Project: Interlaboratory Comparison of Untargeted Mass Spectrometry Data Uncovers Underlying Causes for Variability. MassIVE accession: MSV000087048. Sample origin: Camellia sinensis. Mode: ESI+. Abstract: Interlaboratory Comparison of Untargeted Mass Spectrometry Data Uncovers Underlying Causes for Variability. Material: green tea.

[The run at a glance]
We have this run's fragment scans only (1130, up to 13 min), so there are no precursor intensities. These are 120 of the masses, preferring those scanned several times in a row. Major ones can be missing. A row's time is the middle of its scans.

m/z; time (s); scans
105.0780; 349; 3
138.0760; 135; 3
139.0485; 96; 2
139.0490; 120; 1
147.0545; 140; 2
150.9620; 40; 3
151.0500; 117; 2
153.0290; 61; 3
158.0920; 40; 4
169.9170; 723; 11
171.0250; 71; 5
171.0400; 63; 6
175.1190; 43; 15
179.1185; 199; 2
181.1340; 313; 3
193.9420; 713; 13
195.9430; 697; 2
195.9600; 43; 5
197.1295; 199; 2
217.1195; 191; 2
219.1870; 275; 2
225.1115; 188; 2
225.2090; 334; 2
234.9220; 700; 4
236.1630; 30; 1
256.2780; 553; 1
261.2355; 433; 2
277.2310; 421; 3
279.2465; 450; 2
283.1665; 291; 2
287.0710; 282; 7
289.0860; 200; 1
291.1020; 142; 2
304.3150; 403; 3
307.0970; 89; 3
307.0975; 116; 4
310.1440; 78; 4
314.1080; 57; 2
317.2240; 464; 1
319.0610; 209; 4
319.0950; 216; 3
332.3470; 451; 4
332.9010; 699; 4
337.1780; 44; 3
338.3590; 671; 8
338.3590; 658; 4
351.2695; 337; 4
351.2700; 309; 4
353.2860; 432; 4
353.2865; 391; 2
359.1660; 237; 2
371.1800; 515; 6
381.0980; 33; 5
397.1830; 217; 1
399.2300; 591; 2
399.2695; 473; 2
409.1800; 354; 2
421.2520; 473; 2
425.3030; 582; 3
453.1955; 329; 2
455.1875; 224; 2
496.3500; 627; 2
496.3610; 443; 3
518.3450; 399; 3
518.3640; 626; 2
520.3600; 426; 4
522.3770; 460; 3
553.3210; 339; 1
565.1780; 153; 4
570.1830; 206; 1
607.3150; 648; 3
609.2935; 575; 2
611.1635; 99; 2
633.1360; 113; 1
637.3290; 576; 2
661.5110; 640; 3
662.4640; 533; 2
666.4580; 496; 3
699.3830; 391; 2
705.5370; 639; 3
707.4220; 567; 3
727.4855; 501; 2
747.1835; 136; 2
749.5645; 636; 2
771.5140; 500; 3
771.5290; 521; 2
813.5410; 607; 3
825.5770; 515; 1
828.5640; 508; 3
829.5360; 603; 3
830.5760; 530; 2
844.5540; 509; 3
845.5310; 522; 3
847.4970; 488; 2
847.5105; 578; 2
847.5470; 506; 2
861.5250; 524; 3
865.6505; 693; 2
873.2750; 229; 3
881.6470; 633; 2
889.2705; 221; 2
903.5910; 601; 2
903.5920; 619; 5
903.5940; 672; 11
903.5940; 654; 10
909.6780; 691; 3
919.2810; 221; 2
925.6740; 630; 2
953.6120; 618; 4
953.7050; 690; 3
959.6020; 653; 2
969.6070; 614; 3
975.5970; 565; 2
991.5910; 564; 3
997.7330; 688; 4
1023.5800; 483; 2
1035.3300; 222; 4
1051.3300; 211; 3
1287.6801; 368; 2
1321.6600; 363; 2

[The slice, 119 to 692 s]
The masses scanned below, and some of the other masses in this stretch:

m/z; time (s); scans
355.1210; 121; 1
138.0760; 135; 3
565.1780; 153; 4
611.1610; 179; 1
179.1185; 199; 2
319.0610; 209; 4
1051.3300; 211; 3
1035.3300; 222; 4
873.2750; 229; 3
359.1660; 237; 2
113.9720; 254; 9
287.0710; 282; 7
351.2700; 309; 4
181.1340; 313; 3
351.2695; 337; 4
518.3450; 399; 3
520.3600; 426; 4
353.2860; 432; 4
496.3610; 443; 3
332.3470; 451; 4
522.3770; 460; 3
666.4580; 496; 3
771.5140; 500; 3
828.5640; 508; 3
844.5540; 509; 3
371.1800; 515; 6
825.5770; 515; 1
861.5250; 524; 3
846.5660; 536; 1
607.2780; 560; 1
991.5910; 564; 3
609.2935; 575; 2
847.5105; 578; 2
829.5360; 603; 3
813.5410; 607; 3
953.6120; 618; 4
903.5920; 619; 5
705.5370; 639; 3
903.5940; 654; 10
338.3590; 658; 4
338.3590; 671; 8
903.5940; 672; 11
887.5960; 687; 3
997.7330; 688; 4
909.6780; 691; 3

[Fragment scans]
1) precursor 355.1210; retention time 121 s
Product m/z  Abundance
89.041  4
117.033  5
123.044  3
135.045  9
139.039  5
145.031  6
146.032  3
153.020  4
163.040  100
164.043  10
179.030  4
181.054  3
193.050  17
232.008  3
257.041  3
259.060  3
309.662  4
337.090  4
Ion C20H19O6+, likely [M+H]+ of C20H18O6; structure open.
Fragment ions: 117.033 C8H5O+; 135.045 C8H7O2+; 139.039 C7H7O3+; 163.040 C9H7O3+; 193.050 C10H9O4+
Possible structures for C20H18O6 [M+H]+ (probability): COc1cc(C=CC(=O)CC(=O)C=Cc2ccc(O)c(O)c2)ccc1O: 40%; O=C(C=Cc1ccc(O)c(O)c1)OCC(=O)OCC=Cc1ccccc1 (in silico): 3%; none of these: 57%

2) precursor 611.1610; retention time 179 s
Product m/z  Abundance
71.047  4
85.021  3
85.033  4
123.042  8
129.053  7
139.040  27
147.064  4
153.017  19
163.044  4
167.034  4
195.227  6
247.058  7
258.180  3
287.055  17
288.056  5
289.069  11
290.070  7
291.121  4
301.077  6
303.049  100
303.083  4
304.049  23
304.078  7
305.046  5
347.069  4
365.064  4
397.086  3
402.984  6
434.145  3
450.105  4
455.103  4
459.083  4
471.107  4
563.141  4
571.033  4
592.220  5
Ion formula C27H31O16+; adduct and structure open.
Fragment ions: 129.053 C6H9O3+; 139.040 C7H7O3+; 153.017 C7H5O4+; 167.034 C8H7O4+; 247.058 C13H11O5+; 287.055 C15H11O6+; 289.069 C15H13O6+; 301.077 C9H17O11+; 303.049 C15H11O7+

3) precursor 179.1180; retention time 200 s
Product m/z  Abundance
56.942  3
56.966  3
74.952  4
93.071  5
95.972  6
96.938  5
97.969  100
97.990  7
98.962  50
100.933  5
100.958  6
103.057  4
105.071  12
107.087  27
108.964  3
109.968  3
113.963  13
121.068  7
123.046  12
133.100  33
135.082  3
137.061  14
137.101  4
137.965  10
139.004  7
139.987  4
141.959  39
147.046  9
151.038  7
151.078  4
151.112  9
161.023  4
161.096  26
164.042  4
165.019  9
Best ion formula, uncertain: C10H15N2O+. Some main peaks are unassigned, so the spectrum may be mixed.

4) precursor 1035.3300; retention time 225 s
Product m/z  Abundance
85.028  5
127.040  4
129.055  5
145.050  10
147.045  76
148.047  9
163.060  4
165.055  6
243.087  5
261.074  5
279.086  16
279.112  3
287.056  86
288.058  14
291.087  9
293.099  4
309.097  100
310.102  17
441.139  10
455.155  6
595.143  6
Best ion formula, uncertain: C48H59O25+.
Fragment ions: 85.028 C4H5O2+; 129.055 C6H9O3+; 145.050 C6H9O4+; 147.045 C9H7O2+; 163.060 C6H11O5+; 165.055 C9H9O3+; 243.087 C11H15O6+; 261.074 C14H13O5+; 279.086 C14H15O6+; 287.056 C15H11O6+; 291.087 C15H15O6+; 309.097 C15H17O7+; 441.139 C20H25O11+; 455.155 C21H27O11+; 595.143 C30H27O13+

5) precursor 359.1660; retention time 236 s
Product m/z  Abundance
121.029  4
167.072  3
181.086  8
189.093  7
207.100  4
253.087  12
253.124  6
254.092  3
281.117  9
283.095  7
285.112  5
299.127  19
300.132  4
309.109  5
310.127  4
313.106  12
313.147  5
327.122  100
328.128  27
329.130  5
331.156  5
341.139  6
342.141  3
Likely metal adduct ion.

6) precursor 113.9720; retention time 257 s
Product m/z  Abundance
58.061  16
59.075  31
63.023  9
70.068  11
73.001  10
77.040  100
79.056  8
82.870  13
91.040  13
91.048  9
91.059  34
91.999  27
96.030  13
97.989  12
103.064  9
Likely inorganic or metal-containing ion. This scan alone may not settle the call.

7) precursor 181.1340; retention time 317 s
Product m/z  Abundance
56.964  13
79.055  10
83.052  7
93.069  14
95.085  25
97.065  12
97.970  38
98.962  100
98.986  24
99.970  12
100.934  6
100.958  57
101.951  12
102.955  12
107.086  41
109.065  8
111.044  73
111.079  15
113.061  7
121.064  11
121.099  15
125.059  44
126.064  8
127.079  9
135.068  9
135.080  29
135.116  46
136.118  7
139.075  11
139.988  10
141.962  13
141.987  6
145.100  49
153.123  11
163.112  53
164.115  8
Best ion formula, uncertain: C10H17N2O+. This ion alone may not settle the call. Some main peaks are unassigned, so the spectrum may be mixed.

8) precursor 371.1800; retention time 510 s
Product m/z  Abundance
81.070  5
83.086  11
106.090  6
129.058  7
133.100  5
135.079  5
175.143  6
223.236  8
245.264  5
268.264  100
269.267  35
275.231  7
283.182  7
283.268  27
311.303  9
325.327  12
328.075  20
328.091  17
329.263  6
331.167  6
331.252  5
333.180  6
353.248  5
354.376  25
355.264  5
Likely siloxane background ion. This scan alone may not settle the call.

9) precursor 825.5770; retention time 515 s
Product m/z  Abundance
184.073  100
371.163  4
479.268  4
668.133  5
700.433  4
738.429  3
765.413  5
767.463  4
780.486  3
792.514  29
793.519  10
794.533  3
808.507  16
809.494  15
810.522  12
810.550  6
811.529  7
Ion C45H82N2O9P+, likely [M+NH4]+ of C45H78NO9P; structure open.
Fragment ions: 184.073 C5H15NO4P+

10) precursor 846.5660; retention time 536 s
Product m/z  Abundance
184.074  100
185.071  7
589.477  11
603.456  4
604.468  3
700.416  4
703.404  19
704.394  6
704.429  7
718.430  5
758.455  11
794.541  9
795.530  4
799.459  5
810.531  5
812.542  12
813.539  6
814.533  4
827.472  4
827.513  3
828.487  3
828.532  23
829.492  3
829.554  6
Tentatively the lipid PC 40:8;O (C48H80NO9P, [M+H]+).
Fragment ions: 184.074 C5H15NO4P+; 589.477 C37H66O3P+; 704.394 C38H59NO9P+; 704.429 C39H63NO8P+

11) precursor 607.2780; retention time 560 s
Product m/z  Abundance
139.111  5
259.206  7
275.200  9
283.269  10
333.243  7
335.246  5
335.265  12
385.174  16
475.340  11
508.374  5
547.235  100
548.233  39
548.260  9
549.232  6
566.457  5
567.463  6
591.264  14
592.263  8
Likely siloxane background ion. This scan alone may not settle the call.

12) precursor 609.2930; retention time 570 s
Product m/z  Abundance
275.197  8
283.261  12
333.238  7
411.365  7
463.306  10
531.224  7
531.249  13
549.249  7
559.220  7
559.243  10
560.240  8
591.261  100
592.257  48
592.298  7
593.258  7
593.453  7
Likely siloxane background ion. This scan alone may not settle the call.

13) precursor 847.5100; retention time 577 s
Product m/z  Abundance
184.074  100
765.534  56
Likely siloxane background ion. This scan alone may not settle the call.

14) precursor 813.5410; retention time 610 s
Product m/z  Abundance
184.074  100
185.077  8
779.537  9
Likely siloxane background ion. This scan alone may not settle the call.

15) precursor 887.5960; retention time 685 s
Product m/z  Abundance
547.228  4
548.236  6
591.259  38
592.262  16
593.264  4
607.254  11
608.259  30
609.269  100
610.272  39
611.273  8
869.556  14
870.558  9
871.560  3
Likely siloxane background ion. This scan alone may not settle the call.

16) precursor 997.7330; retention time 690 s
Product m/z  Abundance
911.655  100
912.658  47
Likely siloxane background ion. This scan alone may not settle the call.

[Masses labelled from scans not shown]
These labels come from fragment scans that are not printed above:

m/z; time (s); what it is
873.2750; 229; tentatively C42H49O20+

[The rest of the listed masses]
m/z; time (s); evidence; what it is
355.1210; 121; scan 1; probably C20H18O6 [M+H]+
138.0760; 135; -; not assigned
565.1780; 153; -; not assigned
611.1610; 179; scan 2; C27H31O16+
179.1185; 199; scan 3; tentatively C10H15N2O+ (the spectrum may be mixed)
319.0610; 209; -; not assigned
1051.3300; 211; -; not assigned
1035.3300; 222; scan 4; tentatively C48H59O25+
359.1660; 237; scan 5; probably a metal adduct ion
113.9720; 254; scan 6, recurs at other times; probably an inorganic or metal-containing ion (perhaps background, or a peak's tail)
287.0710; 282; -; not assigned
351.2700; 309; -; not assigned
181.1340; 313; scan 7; tentatively C10H17N2O+ (the spectrum may be mixed)
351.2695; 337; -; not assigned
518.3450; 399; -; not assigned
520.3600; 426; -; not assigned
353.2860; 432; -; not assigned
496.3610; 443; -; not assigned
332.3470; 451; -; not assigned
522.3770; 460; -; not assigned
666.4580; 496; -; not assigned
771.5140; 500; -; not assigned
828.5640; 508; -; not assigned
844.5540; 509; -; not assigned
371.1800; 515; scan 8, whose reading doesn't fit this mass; not assigned
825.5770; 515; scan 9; probably C45H78NO9P [M+NH4]+
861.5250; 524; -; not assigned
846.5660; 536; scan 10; tentatively PC 40:8;O, C48H80NO9P [M+H]+
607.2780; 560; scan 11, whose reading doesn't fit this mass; not assigned
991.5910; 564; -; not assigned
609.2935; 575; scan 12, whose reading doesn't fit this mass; not assigned
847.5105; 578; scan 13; probably a siloxane background ion
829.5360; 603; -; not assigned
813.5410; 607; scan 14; probably a siloxane background ion
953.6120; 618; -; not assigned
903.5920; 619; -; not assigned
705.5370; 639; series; probably a PEG-type polymer or detergent, in a series with steps of C2H4O
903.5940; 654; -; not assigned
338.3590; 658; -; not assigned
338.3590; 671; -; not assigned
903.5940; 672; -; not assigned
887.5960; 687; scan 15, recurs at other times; probably a siloxane background ion (perhaps background, or a peak's tail)
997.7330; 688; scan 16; probably a siloxane background ion
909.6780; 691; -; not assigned